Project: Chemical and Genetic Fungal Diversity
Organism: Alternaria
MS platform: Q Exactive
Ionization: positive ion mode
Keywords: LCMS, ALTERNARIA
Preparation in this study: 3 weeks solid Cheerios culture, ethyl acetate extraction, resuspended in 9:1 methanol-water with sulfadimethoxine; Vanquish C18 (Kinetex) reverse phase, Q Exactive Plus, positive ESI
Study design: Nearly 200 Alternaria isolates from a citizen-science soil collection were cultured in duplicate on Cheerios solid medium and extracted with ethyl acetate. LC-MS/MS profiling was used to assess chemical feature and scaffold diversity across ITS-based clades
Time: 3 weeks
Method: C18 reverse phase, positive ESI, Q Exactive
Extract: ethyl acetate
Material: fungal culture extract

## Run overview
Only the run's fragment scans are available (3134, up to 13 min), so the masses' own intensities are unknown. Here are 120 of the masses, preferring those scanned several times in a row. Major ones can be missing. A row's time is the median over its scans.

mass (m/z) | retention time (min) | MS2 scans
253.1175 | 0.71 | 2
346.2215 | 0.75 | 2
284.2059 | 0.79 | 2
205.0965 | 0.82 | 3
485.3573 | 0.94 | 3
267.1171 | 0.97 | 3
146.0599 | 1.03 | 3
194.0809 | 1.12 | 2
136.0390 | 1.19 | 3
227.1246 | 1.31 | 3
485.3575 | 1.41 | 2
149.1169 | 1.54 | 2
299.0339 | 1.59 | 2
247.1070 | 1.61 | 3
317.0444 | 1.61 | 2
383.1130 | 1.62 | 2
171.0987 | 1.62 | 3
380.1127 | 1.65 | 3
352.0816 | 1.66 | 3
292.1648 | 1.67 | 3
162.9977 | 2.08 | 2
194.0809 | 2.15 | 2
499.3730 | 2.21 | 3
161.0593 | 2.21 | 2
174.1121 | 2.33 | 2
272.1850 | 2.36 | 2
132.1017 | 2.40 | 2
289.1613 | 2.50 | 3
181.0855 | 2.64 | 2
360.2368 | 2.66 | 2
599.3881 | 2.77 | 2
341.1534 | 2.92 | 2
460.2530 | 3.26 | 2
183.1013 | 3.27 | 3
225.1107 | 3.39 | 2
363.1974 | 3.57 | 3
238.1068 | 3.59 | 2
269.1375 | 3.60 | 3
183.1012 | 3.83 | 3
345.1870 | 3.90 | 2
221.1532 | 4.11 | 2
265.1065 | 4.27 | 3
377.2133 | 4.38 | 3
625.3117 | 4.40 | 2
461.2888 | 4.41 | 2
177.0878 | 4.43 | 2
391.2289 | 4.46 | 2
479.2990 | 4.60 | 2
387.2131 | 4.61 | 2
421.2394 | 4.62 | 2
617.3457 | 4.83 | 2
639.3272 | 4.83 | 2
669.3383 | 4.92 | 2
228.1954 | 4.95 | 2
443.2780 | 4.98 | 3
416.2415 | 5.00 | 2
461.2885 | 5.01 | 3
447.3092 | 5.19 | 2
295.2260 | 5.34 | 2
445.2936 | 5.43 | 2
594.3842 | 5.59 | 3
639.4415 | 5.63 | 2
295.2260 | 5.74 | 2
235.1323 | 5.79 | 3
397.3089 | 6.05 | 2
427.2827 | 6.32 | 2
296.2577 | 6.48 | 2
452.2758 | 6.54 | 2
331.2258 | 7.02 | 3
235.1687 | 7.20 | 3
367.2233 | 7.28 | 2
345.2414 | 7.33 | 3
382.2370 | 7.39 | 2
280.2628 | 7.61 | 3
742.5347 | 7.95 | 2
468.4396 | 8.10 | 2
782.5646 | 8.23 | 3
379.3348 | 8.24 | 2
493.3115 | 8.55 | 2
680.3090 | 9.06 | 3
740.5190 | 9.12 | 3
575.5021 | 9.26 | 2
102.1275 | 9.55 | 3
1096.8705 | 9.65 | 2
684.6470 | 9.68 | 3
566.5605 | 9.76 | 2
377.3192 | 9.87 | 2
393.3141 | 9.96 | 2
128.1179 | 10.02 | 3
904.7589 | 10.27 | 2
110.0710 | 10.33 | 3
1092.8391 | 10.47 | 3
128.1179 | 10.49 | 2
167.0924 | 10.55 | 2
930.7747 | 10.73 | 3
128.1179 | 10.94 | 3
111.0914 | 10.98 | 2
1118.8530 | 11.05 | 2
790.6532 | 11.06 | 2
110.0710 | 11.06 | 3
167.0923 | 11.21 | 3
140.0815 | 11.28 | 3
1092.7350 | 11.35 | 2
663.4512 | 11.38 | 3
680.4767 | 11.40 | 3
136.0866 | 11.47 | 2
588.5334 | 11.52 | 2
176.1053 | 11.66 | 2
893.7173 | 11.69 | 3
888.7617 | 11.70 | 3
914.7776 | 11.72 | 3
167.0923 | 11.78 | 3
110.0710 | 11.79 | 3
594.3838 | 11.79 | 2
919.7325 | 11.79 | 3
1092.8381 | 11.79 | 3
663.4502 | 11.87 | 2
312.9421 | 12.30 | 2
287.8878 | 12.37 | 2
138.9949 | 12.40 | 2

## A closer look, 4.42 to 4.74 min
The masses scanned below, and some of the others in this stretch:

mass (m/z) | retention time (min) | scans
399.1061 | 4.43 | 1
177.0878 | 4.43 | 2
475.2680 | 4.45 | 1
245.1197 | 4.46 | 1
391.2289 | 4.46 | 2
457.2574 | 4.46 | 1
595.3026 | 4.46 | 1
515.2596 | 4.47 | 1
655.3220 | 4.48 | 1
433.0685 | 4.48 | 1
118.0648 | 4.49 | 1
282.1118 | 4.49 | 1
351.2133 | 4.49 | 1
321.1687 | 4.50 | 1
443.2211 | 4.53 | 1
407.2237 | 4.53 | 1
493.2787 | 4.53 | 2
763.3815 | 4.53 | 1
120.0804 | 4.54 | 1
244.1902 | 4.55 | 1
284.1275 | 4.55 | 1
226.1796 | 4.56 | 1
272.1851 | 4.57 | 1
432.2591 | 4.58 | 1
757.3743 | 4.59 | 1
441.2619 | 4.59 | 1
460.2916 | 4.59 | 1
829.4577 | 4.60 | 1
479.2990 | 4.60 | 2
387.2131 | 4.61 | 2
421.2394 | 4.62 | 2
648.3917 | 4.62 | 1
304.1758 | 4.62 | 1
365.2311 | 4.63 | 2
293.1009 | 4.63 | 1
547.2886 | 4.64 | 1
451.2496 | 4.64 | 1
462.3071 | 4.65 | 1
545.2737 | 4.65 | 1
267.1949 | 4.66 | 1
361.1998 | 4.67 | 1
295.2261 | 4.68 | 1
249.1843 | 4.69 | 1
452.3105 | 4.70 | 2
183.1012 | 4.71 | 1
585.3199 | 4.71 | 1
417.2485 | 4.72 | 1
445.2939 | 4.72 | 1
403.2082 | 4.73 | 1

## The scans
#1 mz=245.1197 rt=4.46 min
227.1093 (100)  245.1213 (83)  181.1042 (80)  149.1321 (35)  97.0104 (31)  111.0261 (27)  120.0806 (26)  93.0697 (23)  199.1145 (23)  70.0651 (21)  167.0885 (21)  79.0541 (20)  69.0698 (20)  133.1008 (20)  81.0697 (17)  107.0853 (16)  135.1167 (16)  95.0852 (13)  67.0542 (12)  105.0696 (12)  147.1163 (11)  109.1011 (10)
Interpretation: Neutral losses: H2O to 227.1093, CH2O2 to 199.1145, CH2O2 + H2O to 181.1042. By mass alone: 149.1321 C11H17+, 135.1167 C10H15+, 109.1011 C8H13+, 107.0853 C8H11+, 95.0852 C7H11+, 93.0697 C7H9+, 81.0697 C6H9+, 79.0541 C6H7+, 69.0698 C5H9+, 67.0542 C5H7+. No formula scored well. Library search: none.

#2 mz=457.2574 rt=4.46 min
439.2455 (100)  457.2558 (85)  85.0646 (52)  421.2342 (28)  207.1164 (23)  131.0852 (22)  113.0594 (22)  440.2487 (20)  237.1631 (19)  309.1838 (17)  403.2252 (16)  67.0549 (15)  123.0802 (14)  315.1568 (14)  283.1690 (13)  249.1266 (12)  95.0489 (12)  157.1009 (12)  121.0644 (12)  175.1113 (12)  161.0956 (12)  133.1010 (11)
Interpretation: The ion is C27H37O6+.
Peak formulas, by exact mass:
- 457.2558 = C27H37O6+ (precursor)
- 439.2455 = C27H35O5+
- 403.2252 = C27H31O3+
- 309.1838 = C21H25O2+
- 283.1690 = C19H23O2+
- 249.1266 = C18H17O+
- 237.1631 = C18H21+
- 207.1164 = C16H15+
- 175.1113 = C12H15O+
- 161.0956 = C11H13O+
- 157.1009 = C12H13+
- 133.1010 = C10H13+
- 131.0852 = C10H11+
- 123.0802 = C8H11O+
- 121.0644 = C8H9O+
- 113.0594 = C6H9O2+
- 95.0489 = C6H7O+
- 85.0646 = C5H9O+
- 67.0549 = C5H7+

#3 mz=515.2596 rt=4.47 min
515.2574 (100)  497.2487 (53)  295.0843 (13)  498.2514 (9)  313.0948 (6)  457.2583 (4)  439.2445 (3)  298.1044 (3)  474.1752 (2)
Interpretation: Likely formula C27H40O8 ([M+Na]+, ion C27H40NaO8+).
Peak formulas, by exact mass:
- 515.2574 = C27H40NaO8+ (precursor)
- 497.2487 = C27H38NaO7+
- 457.2583 = C27H37O6+
- 439.2445 = C25H36NaO5+

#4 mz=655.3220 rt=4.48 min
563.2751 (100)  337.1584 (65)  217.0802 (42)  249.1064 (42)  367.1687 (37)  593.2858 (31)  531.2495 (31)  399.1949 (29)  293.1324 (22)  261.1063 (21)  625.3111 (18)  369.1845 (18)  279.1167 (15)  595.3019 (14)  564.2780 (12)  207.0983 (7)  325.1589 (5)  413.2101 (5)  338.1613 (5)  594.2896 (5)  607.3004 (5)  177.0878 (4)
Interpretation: Neutral losses: CH2O to 625.3111, C2H4O2 to 595.3019. No formula scored well. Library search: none.

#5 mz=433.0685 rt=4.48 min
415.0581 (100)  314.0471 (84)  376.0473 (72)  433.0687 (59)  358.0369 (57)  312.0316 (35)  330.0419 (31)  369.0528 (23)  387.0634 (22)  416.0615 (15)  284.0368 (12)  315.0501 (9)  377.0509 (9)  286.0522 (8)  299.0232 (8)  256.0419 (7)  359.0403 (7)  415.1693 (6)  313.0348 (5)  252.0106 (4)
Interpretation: Reads as iron adduct ion (FeC18H21N2O7+).

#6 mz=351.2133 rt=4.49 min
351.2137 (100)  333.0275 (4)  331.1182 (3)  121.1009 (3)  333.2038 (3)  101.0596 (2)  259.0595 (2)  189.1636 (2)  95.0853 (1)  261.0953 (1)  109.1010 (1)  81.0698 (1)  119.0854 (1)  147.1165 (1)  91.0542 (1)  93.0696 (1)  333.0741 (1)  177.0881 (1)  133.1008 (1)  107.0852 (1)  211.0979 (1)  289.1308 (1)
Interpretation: Likely formula C18H32O5 ([M+Na]+, ion C18H32NaO5+). This scan alone may not settle the call.
Peak formulas, by exact mass:
- 351.2137 = C18H32NaO5+ (precursor)
- 333.2038 = C18H30NaO4+
- 189.1636 = C14H21+
- 177.0881 = C9H14NaO2+
- 147.1165 = C11H15+
- 133.1008 = C10H13+
- 121.1009 = C9H13+
- 119.0854 = C9H11+
- 109.1010 = C8H13+
- 107.0852 = C8H11+
- 101.0596 = C5H9O2+
- 95.0853 = C7H11+
- 93.0696 = C7H9+
- 91.0542 = C7H7+
- 81.0698 = C6H9+

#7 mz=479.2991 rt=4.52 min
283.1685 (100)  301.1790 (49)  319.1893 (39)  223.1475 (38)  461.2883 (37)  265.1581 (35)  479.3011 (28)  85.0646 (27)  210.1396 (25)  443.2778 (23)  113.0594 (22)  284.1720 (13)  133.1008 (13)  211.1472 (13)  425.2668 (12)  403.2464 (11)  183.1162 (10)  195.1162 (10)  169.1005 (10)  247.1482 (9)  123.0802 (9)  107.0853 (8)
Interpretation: Likely formula C27H42O7 ([M+H]+, ion C27H43O7+). Likely class: Steroids and steroid derivatives.
Peak formulas, by exact mass:
- 479.3011 = C27H43O7+ (precursor)
- 461.2883 = C27H41O6+
- 443.2778 = C27H39O5+
- 425.2668 = C27H37O4+
- 403.2464 = C24H35O5+
- 319.1893 = C19H27O4+
- 301.1790 = C19H25O3+
- 247.1482 = C19H19+
- 223.1475 = C17H19+
- 211.1472 = C16H19+
- 210.1396 = C16H18+•
- 195.1162 = C15H15+
- 183.1162 = C14H15+
- 169.1005 = C13H13+
- 133.1008 = C10H13+
- 123.0802 = C8H11O+
- 113.0594 = C6H9O2+
- 107.0853 = C8H11+
- 85.0646 = C5H9O+

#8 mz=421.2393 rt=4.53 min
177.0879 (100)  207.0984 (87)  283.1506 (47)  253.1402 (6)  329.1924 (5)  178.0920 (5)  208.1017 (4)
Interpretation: [M+H]+ of C16H32N6O7, probably COCOCN(COC)c1nc(N(COC)COC)nc(N(COC)COC)n1. Likely class: Organonitrogen compounds.
Peak formulas, by exact mass:
- 329.1924 = C13H25N6O4+
- 207.0984 = C8H11N6O+
- 177.0879 = C7H9N6+
Chance of each structure for C16H32N6O7 [M+H]+:
- COCOCN(COC)c1nc(N(COC)COC)nc(N(COC)COC)n1, p=0.76
- not listed, p=0.24

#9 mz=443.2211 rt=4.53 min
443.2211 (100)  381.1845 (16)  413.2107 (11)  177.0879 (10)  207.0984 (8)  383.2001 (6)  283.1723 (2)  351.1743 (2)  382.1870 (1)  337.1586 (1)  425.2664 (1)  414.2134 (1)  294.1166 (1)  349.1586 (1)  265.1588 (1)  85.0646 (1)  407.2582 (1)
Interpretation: Tentatively COCOCN(COC)c1nc(N(COC)COC)nc(N(COC)COC)n1 or a related isomer (C16H32N6O7, [M+Na]+).
Peak formulas, by exact mass:
- 443.2211 = C16H32N6NaO7+ (precursor)
- 413.2107 = C15H30N6NaO6+
- 383.2001 = C14H28N6NaO5+
- 381.1845 = C14H26N6NaO5+
- 351.1743 = C13H24N6NaO4+
- 337.1586 = C12H22N6NaO4+
- 294.1166 = C10H17N5NaO4+
- 283.1723 = C8H23N6O5+
- 85.0646 = C5H9O+
Chance of each structure for C16H32N6O7 [M+Na]+:
- COCOCN(COC)c1nc(N(COC)COC)nc(N(COC)COC)n1, p=0.20
- COCN(COC)c1nc(N(COC)COC)nc(N(COC)COCCO)n1 (in silico), p=0.04
- not listed, p=0.76

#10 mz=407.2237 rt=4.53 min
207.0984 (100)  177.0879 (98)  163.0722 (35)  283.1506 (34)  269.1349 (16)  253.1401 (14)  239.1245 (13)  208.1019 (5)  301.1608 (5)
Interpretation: Likely formula C15H30N6O7 ([M+H]+, ion C15H31N6O7+).
Peak formulas, by exact mass:
- 301.1608 = C11H21N6O4+
- 207.0984 = C8H11N6O+
- 177.0879 = C7H9N6+
- 163.0722 = C6H7N6+
Chance of each structure for C15H30N6O7 [M+H]+:
- COCOCN(COC)c1nc(N(CO)COC)nc(N(COC)COC)n1, p=0.49
- not listed, p=0.51

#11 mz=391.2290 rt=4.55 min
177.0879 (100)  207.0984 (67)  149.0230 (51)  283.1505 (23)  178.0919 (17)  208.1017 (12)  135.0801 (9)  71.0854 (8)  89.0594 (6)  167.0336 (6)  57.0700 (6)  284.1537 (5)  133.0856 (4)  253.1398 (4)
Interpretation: [M+H]+ of C15H30N6O6, probably Hexa(methoxymethyl)melamine, COCN(COC)c1nc(N(COC)COC)nc(N(COC)COC)n1.
Peak formulas, by exact mass:
- 253.1398 = C9H21N2O6+
- 207.0984 = C8H11N6O+
- 177.0879 = C7H9N6+
- 167.0336 = C8H7O4+
- 149.0230 = C8H5O3+
- 135.0801 = C9H11O+
- 133.0856 = C6H13O3+
- 89.0594 = C4H9O2+
- 71.0854 = C5H11+
- 57.0700 = C4H9+
Chance of each structure for C15H30N6O6 [M+H]+:
- Hexa(methoxymethyl)melamine, COCN(COC)c1nc(N(COC)COC)nc(N(COC)COC)n1, p=0.76
- not listed, p=0.24

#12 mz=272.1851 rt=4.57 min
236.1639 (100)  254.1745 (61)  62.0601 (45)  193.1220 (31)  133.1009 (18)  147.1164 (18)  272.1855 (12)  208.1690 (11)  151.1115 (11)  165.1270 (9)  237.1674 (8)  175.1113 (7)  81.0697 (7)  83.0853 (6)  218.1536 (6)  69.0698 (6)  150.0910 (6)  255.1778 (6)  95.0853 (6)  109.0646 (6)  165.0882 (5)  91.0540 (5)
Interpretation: A weak lead: NAE 12:2;O2, C14H25NO4, [M+H]+.
Peak formulas, by exact mass:
- 272.1855 = C14H26NO4+ (precursor)
- 254.1745 = C14H24NO3+
- 236.1639 = C14H22NO2+
- 218.1536 = C14H20NO+
- 208.1690 = C13H22NO+
- 193.1220 = C12H17O2+
- 175.1113 = C12H15O+
- 165.1270 = C11H17O+
- 151.1115 = C10H15O+
- 147.1164 = C11H15+
- 133.1009 = C10H13+
- 109.0646 = C7H9O+
- 95.0853 = C7H11+
- 91.0540 = C7H7+
- 83.0853 = C6H11+
- 81.0697 = C6H9+
- 69.0698 = C5H9+
- 62.0601 = C2H8NO+

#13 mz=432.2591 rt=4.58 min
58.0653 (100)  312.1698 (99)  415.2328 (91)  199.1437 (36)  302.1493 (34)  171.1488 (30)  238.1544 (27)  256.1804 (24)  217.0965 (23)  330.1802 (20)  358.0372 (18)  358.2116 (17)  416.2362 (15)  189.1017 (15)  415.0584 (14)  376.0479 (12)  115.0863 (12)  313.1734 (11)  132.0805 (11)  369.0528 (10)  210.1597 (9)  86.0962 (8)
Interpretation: Tentatively Tentoxin, CC(C)CC1NC(=O)C(C)N(C)C(=O)CNC(=O)C(=Cc2ccccc2)N(C)C1=O or a related isomer (C22H30N4O4, [M+NH4]+). Likely class: Carboxylic acids and derivatives.
Peak formulas, by exact mass:
- 415.2328 = C22H31N4O4+
- 358.2116 = C20H28N3O3+
- 330.1802 = C18H24N3O3+
- 312.1698 = C18H22N3O2+
- 302.1493 = C16H20N3O3+
- 256.1804 = C16H22N3+
- 238.1544 = C12H20N3O2+
- 217.0965 = C12H13N2O2+
- 210.1597 = C11H20N3O+
- 199.1437 = C10H19N2O2+
- 189.1017 = C11H13N2O+
- 171.1488 = C9H19N2O+
- 132.0805 = C9H10N+
- 115.0863 = C5H11N2O+
- 86.0962 = C5H12N+
- 58.0653 = C3H8N+

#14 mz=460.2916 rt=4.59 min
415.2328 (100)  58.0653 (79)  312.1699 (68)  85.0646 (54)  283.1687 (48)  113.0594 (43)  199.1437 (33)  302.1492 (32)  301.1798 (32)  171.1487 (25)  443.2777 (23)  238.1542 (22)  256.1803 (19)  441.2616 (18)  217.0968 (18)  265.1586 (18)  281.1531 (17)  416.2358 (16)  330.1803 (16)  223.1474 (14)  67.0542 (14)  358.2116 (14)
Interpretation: Neutral losses: C2H7N to 415.2328. By mass alone: 171.1487 C9H19N2O+, 113.0594 C6H9O2+, 85.0646 C5H9O+, 67.0542 C5H7+, 58.0653 C3H8N+. No formula scored well. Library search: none.

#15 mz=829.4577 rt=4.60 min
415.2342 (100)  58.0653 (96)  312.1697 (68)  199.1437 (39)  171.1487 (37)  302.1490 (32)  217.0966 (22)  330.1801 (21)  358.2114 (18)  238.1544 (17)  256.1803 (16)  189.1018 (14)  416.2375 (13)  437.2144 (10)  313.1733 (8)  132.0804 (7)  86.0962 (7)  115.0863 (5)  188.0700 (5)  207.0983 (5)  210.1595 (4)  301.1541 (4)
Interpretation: Appears at about the same time as scan 13, and together they fit one molecule, C22H30N4O4, as [M+NH4]+ there and [2M+H]+ here. That would make the ion C44H61N8O8+.
Peak formulas, by exact mass:
- 358.2114 = C20H28N3O3+
- 330.1801 = C18H24N3O3+
- 312.1697 = C18H22N3O2+
- 302.1490 = C16H20N3O3+
- 301.1541 = C17H21N2O3+
- 256.1803 = C16H22N3+
- 238.1544 = C12H20N3O2+
- 217.0966 = C12H13N2O2+
- 210.1595 = C11H20N3O+
- 207.0983 = C8H11N6O+
- 199.1437 = C10H19N2O2+
- 189.1018 = C11H13N2O+
- 188.0700 = C11H10NO2+
- 171.1487 = C9H19N2O+
- 132.0804 = C9H10N+
- 115.0863 = C5H11N2O+
- 86.0962 = C5H12N+
- 58.0653 = C3H8N+

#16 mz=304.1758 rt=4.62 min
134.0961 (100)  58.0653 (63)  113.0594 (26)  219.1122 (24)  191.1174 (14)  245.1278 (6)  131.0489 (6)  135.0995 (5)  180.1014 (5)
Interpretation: Ion formula probably C14H26NO6+.
Peak formulas, by exact mass:
- 131.0489 = C9H7O+
- 113.0594 = C6H9O2+

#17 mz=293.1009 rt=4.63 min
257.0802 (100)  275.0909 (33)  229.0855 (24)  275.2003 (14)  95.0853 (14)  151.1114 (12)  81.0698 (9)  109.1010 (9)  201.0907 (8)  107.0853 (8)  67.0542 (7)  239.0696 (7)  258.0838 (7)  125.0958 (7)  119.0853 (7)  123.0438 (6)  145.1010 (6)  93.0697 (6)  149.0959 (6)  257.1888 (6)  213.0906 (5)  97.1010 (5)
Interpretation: [M+H]+ of C15H16O6, probably Altenuene, COc1cc(O)c2c(c1)C1=CC(O)C(O)CC1(C)OC2=O.
Peak formulas, by exact mass:
- 275.0909 = C15H15O5+
- 257.0802 = C15H13O4+
- 239.0696 = C15H11O3+
- 229.0855 = C14H13O3+
- 213.0906 = C14H13O2+
- 201.0907 = C13H13O2+
- 149.0959 = C10H13O+
- 145.1010 = C11H13+
- 125.0958 = C8H13O+
- 123.0438 = C7H7O2+
- 119.0853 = C9H11+
- 109.1010 = C8H13+
- 107.0853 = C8H11+
- 97.1010 = C7H13+
- 95.0853 = C7H11+
- 93.0697 = C7H9+
- 81.0698 = C6H9+
- 67.0542 = C5H7+
Chance of each structure for C15H16O6 [M+H]+:
- Altenuene, COc1cc(O)c2c(c1)C1=CC(O)C(O)CC1(C)OC2=O, p=0.84
- not listed, p=0.16

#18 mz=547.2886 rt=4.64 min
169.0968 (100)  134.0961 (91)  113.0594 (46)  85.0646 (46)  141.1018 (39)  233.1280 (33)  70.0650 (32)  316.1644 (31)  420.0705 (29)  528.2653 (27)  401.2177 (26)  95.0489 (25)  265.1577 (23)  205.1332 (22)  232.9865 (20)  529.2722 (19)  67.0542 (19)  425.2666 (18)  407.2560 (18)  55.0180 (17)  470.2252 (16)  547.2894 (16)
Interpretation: By mass alone: 169.0968 C8H13N2O2+, 141.1018 C7H13N2O+, 134.0961 C9H12N+, 113.0594 C6H9O2+, 95.0489 C6H7O+, 85.0646 C5H9O+, 70.0650 C4H8N+, 67.0542 C5H7+, 55.0180 C3H3O+. Often a marker: 70.0650 (proline immonium); isomers are possible. No formula scored well. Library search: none.

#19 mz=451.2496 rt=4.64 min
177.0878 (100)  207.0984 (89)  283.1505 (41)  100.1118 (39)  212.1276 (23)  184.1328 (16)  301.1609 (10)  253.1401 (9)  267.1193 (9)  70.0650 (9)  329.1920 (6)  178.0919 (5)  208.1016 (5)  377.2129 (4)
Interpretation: By mass alone: 100.1118 C6H14N+, 70.0650 C4H8N+. No formula scored well. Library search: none.

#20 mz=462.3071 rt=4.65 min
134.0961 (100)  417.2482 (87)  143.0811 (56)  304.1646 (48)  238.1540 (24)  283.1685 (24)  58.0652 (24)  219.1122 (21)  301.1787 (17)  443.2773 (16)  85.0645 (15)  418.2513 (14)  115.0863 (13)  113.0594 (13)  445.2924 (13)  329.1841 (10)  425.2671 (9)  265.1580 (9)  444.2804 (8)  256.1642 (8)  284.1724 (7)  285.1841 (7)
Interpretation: By mass alone: 143.0811 C6H11N2O2+, 134.0961 C9H12N+, 115.0863 C5H11N2O+, 113.0594 C6H9O2+, 85.0645 C5H9O+, 58.0652 C3H8N+. No formula scored well. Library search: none.

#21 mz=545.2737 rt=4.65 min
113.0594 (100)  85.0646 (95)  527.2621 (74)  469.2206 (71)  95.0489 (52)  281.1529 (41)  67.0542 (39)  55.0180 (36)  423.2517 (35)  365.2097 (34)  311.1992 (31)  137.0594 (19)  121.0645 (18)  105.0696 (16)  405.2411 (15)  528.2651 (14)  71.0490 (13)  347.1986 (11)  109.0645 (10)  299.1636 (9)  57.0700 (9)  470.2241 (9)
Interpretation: Ion formula probably C30H41O9+.
Peak formulas, by exact mass:
- 527.2621 = C30H39O8+
- 469.2206 = C27H33O7+
- 423.2517 = C27H35O4+
- 405.2411 = C27H33O3+
- 365.2097 = C24H29O3+
- 347.1986 = C24H27O2+
- 311.1992 = C21H27O2+
- 299.1636 = C19H23O3+
- 281.1529 = C19H21O2+
- 137.0594 = C8H9O2+
- 121.0645 = C8H9O+
- 113.0594 = C6H9O2+
- 109.0645 = C7H9O+
- 105.0696 = C8H9+
- 95.0489 = C6H7O+
- 85.0646 = C5H9O+
- 71.0490 = C4H7O+
- 67.0542 = C5H7+
- 57.0700 = C4H9+
- 55.0180 = C3H3O+

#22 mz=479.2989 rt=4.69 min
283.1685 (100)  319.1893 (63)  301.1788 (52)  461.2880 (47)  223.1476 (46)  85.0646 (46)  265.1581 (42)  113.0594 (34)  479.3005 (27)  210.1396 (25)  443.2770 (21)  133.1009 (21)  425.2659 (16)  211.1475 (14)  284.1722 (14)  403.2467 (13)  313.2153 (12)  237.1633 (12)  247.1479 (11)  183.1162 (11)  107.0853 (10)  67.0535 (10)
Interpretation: Likely formula C27H42O7 ([M+H]+, ion C27H43O7+). Likely class: Steroids and steroid derivatives.
Peak formulas, by exact mass:
- 479.3005 = C27H43O7+ (precursor)
- 461.2880 = C27H41O6+
- 443.2770 = C27H39O5+
- 403.2467 = C24H35O5+
- 319.1893 = C19H27O4+
- 313.2153 = C21H29O2+
- 301.1788 = C19H25O3+
- 247.1479 = C19H19+
- 237.1633 = C18H21+
- 223.1476 = C17H19+
- 211.1475 = C16H19+
- 210.1396 = C16H18+•
- 183.1162 = C14H15+
- 133.1009 = C10H13+
- 113.0594 = C6H9O2+
- 107.0853 = C8H11+
- 85.0646 = C5H9O+
- 67.0535 = C5H7+

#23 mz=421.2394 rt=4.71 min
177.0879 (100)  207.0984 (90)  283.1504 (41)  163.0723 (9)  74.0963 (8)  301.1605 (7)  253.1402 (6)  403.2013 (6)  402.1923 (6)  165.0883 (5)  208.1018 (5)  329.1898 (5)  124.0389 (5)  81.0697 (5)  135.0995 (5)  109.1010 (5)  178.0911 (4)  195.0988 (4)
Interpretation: [M+H]+ of C16H32N6O7, probably COCOCN(COC)c1nc(N(COC)COC)nc(N(COC)COC)n1. Likely class: Organonitrogen compounds.
Peak formulas, by exact mass:
- 301.1605 = C11H21N6O4+
- 207.0984 = C8H11N6O+
- 195.0988 = C7H11N6O+
- 177.0879 = C7H9N6+
- 165.0883 = C6H9N6+
- 163.0723 = C6H7N6+
- 124.0389 = C6H6NO2+
- 109.1010 = C8H13+
- 81.0697 = C6H9+
- 74.0963 = C4H12N+
Chance of each structure for C16H32N6O7 [M+H]+:
- COCOCN(COC)c1nc(N(COC)COC)nc(N(COC)COC)n1, p=0.73
- not listed, p=0.27

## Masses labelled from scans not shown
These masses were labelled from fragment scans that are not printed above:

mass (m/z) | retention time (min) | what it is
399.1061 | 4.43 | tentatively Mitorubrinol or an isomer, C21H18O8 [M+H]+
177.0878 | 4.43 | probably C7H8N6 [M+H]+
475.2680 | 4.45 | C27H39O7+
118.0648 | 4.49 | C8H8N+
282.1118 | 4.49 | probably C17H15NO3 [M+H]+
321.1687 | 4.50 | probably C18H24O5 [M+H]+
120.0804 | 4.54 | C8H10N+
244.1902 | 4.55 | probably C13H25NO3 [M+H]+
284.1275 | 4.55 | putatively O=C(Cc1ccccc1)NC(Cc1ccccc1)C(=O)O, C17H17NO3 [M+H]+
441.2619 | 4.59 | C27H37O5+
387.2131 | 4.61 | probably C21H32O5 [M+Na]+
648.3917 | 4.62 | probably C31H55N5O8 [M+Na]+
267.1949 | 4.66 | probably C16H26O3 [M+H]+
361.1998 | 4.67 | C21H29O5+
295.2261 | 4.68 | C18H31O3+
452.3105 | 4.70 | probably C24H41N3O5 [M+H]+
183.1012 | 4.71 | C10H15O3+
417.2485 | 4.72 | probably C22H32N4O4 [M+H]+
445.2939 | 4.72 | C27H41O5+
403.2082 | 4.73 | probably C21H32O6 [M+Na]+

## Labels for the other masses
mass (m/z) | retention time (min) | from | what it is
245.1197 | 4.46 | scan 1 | unknown
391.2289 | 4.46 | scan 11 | likely Hexa(methoxymethyl)melamine, C15H30N6O6 [M+H]+, usually a lab contaminant
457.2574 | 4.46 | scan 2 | C27H37O6+
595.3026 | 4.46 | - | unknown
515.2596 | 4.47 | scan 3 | probably C27H40O8 [M+Na]+
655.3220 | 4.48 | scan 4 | unknown
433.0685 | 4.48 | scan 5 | probably an iron adduct ion
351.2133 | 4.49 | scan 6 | probably C18H32O5 [M+Na]+
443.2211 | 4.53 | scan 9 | tentatively COCOCN(COC)c1nc(N(COC)COC)nc(N(COC)COC)n1 or an isomer, C16H32N6O7 [M+Na]+, usually a lab contaminant
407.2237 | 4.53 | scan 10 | probably C15H30N6O7 [M+H]+
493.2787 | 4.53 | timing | probably [M+H]+ of the molecule that gives 515.2596 (C27H40O8)
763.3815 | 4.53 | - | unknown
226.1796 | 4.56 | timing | probably [M+H-H2O]+ of the molecule that gives 244.1902 (C13H25NO3)
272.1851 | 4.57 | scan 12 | tentatively NAE 12:2;O2, C14H25NO4 [M+H]+
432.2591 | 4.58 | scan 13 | tentatively Tentoxin or an isomer, C22H30N4O4 [M+NH4]+
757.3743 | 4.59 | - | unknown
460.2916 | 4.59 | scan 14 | unknown
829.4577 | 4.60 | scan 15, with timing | probably [2M+H]+ of the molecule that gives 432.2591 (tentatively Tentoxin or an isomer)
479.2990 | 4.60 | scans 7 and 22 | probably C27H42O7 [M+H]+
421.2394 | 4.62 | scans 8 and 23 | likely COCOCN(COC)c1nc(N(COC)COC)nc(N(COC)COC)n1, C16H32N6O7 [M+H]+, usually a lab contaminant
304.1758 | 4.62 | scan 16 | tentatively C14H26NO6+
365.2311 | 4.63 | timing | probably [M+H]+ of the molecule that gives 387.2131 (C21H32O5)
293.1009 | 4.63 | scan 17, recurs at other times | likely Altenuene, C15H16O6 [M+H]+ (perhaps background, or a peak's tail)
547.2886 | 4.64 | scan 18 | unknown
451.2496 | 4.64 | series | probably an ethoxylated polymer, one of a series with steps of C2H4O
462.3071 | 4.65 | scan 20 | unknown
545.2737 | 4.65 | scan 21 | tentatively C30H41O9+
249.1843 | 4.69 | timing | probably [M+H-H2O]+ of the molecule that gives 267.1949 (C16H26O3)
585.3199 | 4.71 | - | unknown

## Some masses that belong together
- At 4.47 min, 2 masses probably come from one molecule, C27H40O8: 515.2596 [M+Na]+ and 493.2787 [M+H]+.
- At 4.55 min, 2 masses probably come from one molecule, C13H25NO3: 244.1902 [M+H]+ and 226.1796 [M+H-H2O]+.
- At 4.58 min, 2 masses probably come from one molecule, tentatively Tentoxin or an isomer (C22H30N4O4): 432.2591 [M+NH4]+ and 829.4577 [2M+H]+.
- At 4.61 min, 2 masses probably come from one molecule, C21H32O5: 387.2131 [M+Na]+ and 365.2311 [M+H]+.
- At 4.66 min, 2 masses probably come from one molecule, C16H26O3: 267.1949 [M+H]+ and 249.1843 [M+H-H2O]+.